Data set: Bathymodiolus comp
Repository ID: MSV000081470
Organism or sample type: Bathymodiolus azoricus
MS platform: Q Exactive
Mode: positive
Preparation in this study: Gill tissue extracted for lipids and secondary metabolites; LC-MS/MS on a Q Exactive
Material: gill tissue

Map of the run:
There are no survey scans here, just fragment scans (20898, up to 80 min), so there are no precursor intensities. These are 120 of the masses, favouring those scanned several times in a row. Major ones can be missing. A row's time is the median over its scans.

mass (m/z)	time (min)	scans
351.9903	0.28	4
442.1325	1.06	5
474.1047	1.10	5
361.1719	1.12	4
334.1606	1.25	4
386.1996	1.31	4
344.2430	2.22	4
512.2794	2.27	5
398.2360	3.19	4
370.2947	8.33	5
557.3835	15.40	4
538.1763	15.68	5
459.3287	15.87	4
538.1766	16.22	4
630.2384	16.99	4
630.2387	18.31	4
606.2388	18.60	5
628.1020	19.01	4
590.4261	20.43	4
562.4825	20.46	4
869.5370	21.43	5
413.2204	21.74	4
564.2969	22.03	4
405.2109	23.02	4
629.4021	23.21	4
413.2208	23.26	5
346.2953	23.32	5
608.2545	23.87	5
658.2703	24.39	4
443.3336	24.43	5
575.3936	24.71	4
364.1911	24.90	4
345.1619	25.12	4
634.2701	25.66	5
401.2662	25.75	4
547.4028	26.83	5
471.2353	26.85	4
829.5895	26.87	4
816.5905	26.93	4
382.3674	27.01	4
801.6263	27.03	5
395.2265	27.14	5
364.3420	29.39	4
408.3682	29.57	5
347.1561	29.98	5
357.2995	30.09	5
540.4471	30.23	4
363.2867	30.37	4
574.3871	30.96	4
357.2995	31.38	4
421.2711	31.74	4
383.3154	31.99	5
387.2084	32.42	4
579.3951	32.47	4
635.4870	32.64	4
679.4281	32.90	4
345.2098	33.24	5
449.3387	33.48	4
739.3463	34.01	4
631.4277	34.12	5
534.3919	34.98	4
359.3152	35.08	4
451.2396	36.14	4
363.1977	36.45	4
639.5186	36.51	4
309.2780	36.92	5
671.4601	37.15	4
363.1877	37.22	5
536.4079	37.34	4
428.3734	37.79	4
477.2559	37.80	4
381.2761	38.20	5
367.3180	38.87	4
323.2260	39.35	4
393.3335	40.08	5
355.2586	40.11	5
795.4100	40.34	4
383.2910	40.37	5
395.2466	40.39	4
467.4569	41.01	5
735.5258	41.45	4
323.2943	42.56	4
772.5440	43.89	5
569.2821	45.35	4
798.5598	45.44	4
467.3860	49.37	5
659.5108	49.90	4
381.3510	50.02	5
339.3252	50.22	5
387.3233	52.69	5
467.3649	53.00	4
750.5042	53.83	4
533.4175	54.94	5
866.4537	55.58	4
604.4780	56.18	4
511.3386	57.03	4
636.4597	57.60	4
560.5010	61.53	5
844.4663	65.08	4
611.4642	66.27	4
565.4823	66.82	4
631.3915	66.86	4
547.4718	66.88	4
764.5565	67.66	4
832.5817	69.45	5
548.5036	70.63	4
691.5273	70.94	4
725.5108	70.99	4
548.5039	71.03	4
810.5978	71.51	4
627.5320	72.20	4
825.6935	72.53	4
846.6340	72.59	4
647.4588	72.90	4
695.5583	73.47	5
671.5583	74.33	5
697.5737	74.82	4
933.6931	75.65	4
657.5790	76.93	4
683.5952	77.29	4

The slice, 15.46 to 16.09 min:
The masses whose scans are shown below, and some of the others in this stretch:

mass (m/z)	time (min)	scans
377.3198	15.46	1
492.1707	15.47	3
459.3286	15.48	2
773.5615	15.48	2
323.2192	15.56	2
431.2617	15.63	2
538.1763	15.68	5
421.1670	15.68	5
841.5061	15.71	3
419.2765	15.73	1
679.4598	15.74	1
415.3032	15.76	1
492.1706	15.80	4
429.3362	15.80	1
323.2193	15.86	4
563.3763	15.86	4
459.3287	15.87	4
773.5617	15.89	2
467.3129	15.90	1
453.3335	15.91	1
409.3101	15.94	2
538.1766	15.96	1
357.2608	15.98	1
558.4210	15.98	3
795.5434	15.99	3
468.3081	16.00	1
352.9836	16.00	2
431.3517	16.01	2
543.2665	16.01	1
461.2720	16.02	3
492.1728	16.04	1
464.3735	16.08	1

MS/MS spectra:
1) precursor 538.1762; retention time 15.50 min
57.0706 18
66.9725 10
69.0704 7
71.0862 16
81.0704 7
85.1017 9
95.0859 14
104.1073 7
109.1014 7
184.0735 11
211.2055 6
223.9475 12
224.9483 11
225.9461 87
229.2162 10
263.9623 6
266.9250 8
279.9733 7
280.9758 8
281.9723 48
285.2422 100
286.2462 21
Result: Low-mass fragments fit 109.1014 C8H13+, 104.1073 C5H14NO+, 95.0859 C7H11+, 85.1017 C6H13+, 81.0704 C6H9+, 71.0862 C5H11+, 69.0704 C5H9+, 57.0706 C4H9+. No confident formula. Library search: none.

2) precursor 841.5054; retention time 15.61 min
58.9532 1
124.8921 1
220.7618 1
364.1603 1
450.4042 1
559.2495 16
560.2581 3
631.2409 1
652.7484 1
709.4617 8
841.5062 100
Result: Ion formula probably C46H74NaO12+. This scan alone may not settle the call.

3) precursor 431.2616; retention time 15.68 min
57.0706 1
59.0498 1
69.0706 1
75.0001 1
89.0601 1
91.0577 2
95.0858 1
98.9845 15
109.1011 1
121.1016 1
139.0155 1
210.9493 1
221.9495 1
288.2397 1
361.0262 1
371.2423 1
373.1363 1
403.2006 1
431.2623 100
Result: Ion formula probably C20H40NaO8+. This ion alone may not settle the call. Estimated probability 0.89.
Annotated peaks:
- 431.2623 = precursor
- 371.2423 = C18H36NaO6+ loss of C2H4O2
- 121.1016 = C9H13+
- 109.1011 = C8H13+
- 95.0858 = C7H11+
- 89.0601 = C4H9O2+
- 69.0706 = C5H9+
- 59.0498 = C3H7O+
- 57.0706 = C4H9+

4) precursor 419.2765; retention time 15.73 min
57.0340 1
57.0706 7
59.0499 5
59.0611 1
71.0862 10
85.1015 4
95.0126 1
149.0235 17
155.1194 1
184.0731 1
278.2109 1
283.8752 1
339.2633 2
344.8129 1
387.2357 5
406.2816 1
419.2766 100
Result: Low-mass fragments fit 95.0126 C5H3O2+, 85.1015 C6H13+, 71.0862 C5H11+, 59.0611 C2H7N2+, 59.0499 C3H7O+, 57.0706 C4H9+, 57.0340 C3H5O+. Candidate ion formulas, none certain: C23H40NaO5+ 0.16. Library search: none.

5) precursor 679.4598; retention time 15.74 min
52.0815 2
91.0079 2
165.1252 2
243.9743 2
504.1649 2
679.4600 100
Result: Ion formula probably C33H68NaO12+. This ion alone may not settle the call.

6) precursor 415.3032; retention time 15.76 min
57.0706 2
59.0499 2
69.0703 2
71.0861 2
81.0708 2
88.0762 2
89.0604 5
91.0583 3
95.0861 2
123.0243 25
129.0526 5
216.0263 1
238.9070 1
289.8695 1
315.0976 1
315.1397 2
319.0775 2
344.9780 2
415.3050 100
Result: Low-mass fragments fit 95.0861 C7H11+, 89.0604 C4H9O2+, 88.0762 C4H10NO+, 71.0861 C5H11+, 69.0703 C5H9+, 59.0499 C3H7O+, 57.0706 C4H9+. Possible markers: 89.0604 (polyethylene glycol unit). No confident formula. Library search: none.

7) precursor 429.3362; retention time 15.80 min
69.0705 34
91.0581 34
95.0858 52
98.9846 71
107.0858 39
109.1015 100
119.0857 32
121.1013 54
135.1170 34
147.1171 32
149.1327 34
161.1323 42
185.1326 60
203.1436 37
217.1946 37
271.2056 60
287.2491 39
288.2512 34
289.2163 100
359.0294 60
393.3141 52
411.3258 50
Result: Neutral losses: H2O to 411.3258. Low-mass fragments fit 161.1323 C12H17+, 149.1327 C11H17+, 147.1171 C11H15+, 135.1170 C10H15+, 121.1013 C9H13+, 119.0857 C9H11+, 109.1015 C8H13+, 107.0858 C8H11+, 95.0858 C7H11+, 69.0705 C5H9+. No confident formula. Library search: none.

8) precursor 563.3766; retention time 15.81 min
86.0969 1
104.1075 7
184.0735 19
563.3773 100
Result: Low-mass fragments fit 104.1075 C5H14NO+, 86.0969 C5H12N+. Possible markers: 104.1075 (choline). No confident formula. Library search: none.

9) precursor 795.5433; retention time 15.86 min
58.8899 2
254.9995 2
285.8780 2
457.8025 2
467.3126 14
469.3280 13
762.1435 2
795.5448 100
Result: Ion formula probably C39H80NaO14+. This ion alone may not settle the call.

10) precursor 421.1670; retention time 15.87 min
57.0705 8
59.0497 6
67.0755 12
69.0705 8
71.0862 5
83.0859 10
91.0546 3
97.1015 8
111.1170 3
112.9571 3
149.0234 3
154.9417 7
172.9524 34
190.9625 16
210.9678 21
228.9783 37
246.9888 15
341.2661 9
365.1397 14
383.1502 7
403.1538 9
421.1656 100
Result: Low-mass fragments fit 111.1170 C8H15+, 97.1015 C7H13+, 91.0546 C7H7+, 83.0859 C6H11+, 71.0862 C5H11+, 69.0705 C5H9+, 59.0497 C3H7O+, 57.0705 C4H9+. No confident formula. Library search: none.

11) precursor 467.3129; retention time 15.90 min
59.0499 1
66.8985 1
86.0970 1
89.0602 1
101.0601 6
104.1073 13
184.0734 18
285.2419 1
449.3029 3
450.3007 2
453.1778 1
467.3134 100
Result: Neutral losses: H2O to 449.3029. Low-mass fragments fit 104.1073 C5H14NO+, 101.0601 C5H9O2+, 86.0970 C5H12N+, 59.0499 C3H7O+. Possible markers: 104.1073 (choline). No confident formula. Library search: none.

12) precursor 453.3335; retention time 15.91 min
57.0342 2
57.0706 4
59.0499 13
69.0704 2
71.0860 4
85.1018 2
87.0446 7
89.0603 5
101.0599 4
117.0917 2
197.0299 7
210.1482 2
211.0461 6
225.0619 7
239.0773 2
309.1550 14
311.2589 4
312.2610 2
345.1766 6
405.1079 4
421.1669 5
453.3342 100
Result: Composition C28H46NaO3+; not identified further. This ion alone may not settle the call. Estimated probability 0.98.
Annotated peaks:
- 453.3342 = precursor
- 311.2589 = C19H35O3+ loss of C9H11Na
- 117.0917 = C6H13O2+
- 101.0599 = C5H9O2+
- 87.0446 = C4H7O2+
- 85.1018 = C6H13+
- 71.0860 = C5H11+
- 69.0704 = C5H9+
- 59.0499 = C3H7O+
- 57.0706 = C4H9+
- 57.0342 = C3H5O+

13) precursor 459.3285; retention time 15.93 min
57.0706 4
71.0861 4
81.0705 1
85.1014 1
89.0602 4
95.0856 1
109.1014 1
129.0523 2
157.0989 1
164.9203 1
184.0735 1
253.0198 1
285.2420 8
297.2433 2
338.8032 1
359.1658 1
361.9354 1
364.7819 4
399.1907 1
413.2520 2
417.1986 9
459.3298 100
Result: C23H48NaO7+; most likely C23H48O7 as [M+Na]+. No structure assigned. Estimated probability 0.75.
Annotated peaks:
- 459.3298 = precursor
- 285.2420 = C17H33O3+
- 129.0523 = C4H10NaO3+
- 109.1014 = C8H13+
- 95.0856 = C7H11+
- 89.0602 = C4H9O2+
- 85.1014 = C6H13+
- 81.0705 = C6H9+
- 71.0861 = C5H11+
- 57.0706 = C4H9+

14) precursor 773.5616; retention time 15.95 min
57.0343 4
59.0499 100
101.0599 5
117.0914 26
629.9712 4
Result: [M+H]+ of C39H80O14, probably CC(O)COC(C)COC(C)COC(C)COC(C)COC(C)COC(C)COC(C)COC(C)COC(C)COC(C)COC(C)COC(C)CO. Estimated probability 0.77. Class: Organooxygen compounds.
Annotated peaks:
- 117.0914 = C6H13O2+
- 101.0599 = C5H9O2+
- 59.0499 = C3H7O+
- 57.0343 = C3H5O+
Structure candidates for C39H80O14 [M+H]+, most likely first:
- 0.77 CC(O)COC(C)COC(C)COC(C)COC(C)COC(C)COC(C)COC(C)COC(C)COC(C)COC(C)COC(C)COC(C)CO
- 0.23 none of these

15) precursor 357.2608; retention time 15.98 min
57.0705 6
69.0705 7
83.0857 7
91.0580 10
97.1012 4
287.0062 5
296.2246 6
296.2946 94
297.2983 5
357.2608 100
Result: Low-mass fragments fit 83.0857 C6H11+, 69.0705 C5H9+, 57.0705 C4H9+. No confident formula. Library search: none.

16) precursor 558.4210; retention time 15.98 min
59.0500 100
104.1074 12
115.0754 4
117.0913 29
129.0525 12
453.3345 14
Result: [M+NH4]+ of C27H56O10; probably PPG (9), CC(O)COC(C)COC(C)COC(C)COC(C)COC(C)COC(C)COC(C)COC(C)CO or a near isomer. Estimated probability 0.89.
Annotated peaks:
- 117.0913 = C6H13O2+
- 115.0754 = C6H11O2+
- 59.0500 = C3H7O+
Structure candidates for C27H56O10 [M+NH4]+, most likely first:
- 0.46 PPG (9), CC(O)COC(C)COC(C)COC(C)COC(C)COC(C)COC(C)COC(C)COC(C)CO
- 0.54 none of these

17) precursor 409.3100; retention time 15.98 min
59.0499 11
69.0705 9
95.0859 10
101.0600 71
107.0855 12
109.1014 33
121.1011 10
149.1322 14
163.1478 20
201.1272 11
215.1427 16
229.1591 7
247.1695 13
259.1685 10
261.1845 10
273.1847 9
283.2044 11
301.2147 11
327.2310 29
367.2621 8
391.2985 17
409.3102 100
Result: Ion formula probably C28H41O2+. Estimated probability 0.81.
Annotated peaks:
- 409.3102 = precursor
- 273.1847 = C18H25O2+ loss of C10H16
- 261.1845 = C17H25O2+ loss of C11H16
- 247.1695 = C16H23O2+ loss of C12H18
- 229.1591 = C16H21O+ loss of C12H20O
- 215.1427 = C15H19O+ loss of C13H22O
- 201.1272 = C14H17O+
- 163.1478 = C12H19+
- 149.1322 = C11H17+
- 121.1011 = C9H13+
- 109.1014 = C8H13+
- 107.0855 = C8H11+
- 101.0600 = C5H9O2+
- 95.0859 = C7H11+
- 69.0705 = C5H9+
- 59.0499 = C3H7O+

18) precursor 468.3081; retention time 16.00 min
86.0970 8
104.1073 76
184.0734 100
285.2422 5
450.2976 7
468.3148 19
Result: lysophosphatidylcholine; LPC 14:0; C22H46NO7P; [M+H]+. The spectrum gives chain length, not branching or attachment site.
Annotated peaks:
- 468.3148 = precursor
- 450.2976 = C22H45NO6P+ loss of H2O
- 285.2422 = C17H33O3+ loss of C5H14NO4P
- 184.0734 = C5H15NO4P+
- 104.1073 = C5H14NO+
- 86.0970 = C5H12N+

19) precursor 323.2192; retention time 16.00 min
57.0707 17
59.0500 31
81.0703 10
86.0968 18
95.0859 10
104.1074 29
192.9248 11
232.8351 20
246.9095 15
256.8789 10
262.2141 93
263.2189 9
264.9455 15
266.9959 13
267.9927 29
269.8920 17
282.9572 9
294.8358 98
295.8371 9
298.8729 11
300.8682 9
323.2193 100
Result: Low-mass fragments fit 104.1074 C5H14NO+, 95.0859 C7H11+, 86.0968 C5H12N+, 81.0703 C6H9+, 59.0500 C3H7O+, 57.0707 C4H9+. Possible markers: 104.1074 (choline), 86.0968 (leucine or isoleucine immonium). No confident formula. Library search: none.

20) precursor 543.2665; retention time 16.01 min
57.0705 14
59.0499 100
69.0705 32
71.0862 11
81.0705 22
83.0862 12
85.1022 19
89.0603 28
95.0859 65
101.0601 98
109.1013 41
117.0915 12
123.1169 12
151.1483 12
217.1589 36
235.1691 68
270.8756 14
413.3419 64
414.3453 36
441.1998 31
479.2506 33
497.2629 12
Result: Neutral losses: CH2O2 to 497.2629, CH2O2 + H2O to 479.2506. Low-mass fragments fit 151.1483 C11H19+, 123.1169 C9H15+, 117.0915 C6H13O2+, 109.1013 C8H13+, 101.0601 C5H9O2+, 95.0859 C7H11+, 89.0603 C4H9O2+, 83.0862 C6H11+, 81.0705 C6H9+, 71.0862 C5H11+, 69.0705 C5H9+, 59.0499 C3H7O+, 57.0705 C4H9+. Possible markers: 89.0603 (polyethylene glycol unit). Candidate ion formulas, none certain: C24H39N4O10+ 0.31. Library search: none.

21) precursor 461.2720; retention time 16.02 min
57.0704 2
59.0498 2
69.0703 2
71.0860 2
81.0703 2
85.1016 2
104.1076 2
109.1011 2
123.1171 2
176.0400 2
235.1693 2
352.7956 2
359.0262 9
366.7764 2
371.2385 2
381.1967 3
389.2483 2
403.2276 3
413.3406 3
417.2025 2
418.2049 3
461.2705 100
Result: Reads as siloxane background ion. This scan alone may not settle the call. Estimated probability 0.93.

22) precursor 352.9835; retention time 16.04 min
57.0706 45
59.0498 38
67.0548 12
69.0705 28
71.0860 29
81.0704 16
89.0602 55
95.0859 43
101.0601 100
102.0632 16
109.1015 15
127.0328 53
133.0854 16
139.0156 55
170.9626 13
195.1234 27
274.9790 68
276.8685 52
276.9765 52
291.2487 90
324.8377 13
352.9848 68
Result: Low-mass fragments fit 109.1015 C8H13+, 101.0601 C5H9O2+, 95.0859 C7H11+, 89.0602 C4H9O2+, 81.0704 C6H9+, 71.0860 C5H11+, 69.0705 C5H9+, 67.0548 C5H7+, 59.0498 C3H7O+, 57.0706 C4H9+. Possible markers: 89.0602 (polyethylene glycol unit). No confident formula. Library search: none.

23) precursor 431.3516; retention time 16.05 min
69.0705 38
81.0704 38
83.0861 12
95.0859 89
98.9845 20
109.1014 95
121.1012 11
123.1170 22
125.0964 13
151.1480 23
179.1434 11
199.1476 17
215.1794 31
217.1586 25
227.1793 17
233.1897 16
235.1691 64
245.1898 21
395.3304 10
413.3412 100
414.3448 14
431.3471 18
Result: Composition C28H47O3+; not identified further. Estimated probability 1.00.
Annotated peaks:
- 413.3412 = C28H45O2+ loss of H2O
- 395.3304 = C28H43O+ loss of 2 H2O
- 245.1898 = C17H25O+ loss of C11H22O2
- 235.1691 = C15H23O2+ loss of C13H24O
- 233.1897 = C16H25O+ loss of C12H22O2
- 227.1793 = C17H23+
- 217.1586 = C15H21O+
- 215.1794 = C16H23+
- 179.1434 = C12H19O+
- 151.1480 = C11H19+
- 125.0964 = C8H13O+
- 123.1170 = C9H15+
- 121.1012 = C9H13+
- 109.1014 = C8H13+
- 95.0859 = C7H11+
- 83.0861 = C6H11+
- 81.0704 = C6H9+
- 69.0705 = C5H9+

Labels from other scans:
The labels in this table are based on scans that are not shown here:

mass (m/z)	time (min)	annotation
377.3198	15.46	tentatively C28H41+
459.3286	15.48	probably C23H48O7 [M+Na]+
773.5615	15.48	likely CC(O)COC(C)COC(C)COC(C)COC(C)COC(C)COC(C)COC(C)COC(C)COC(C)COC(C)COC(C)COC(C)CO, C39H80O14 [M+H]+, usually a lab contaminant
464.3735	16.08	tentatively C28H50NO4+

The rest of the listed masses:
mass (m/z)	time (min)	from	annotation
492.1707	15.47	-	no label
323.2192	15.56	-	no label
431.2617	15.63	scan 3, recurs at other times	tentatively C20H40NaO8+ (perhaps background, or a peak's tail)
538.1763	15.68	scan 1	no label
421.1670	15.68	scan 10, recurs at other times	no label (perhaps background, or a peak's tail)
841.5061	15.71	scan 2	tentatively C46H74NaO12+
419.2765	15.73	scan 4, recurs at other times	no label (perhaps background, or a peak's tail)
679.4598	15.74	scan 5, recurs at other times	tentatively C33H68NaO12+ (perhaps background, or a peak's tail)
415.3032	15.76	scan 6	no label
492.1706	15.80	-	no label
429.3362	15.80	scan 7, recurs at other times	no label (perhaps background, or a peak's tail)
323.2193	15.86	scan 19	no label
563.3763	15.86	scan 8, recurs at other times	no label (perhaps background, or a peak's tail)
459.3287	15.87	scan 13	probably C23H48O7 [M+Na]+
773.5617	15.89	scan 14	likely CC(O)COC(C)COC(C)COC(C)COC(C)COC(C)COC(C)COC(C)COC(C)COC(C)COC(C)COC(C)COC(C)CO, C39H80O14 [M+H]+, usually a lab contaminant
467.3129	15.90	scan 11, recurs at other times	no label (perhaps background, or a peak's tail)
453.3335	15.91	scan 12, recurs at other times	probably C28H46NaO3+ (perhaps background, or a peak's tail)
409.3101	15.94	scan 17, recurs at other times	tentatively C28H41O2+ (perhaps background, or a peak's tail)
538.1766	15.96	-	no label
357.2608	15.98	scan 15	no label
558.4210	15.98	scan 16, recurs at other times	likely PPG (9) or an isomer, C27H56O10 [M+NH4]+, usually a lab contaminant (perhaps background, or a peak's tail)
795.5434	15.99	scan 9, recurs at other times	tentatively C39H80NaO14+ (perhaps background, or a peak's tail)
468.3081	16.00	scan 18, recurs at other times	LPC 14:0, C22H46NO7P [M+H]+ (perhaps background, or a peak's tail)
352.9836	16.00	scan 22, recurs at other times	no label (perhaps background, or a peak's tail)
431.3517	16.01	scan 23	C28H47O3+
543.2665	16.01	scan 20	no label
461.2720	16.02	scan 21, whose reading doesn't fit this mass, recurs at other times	no label (perhaps background, or a peak's tail)
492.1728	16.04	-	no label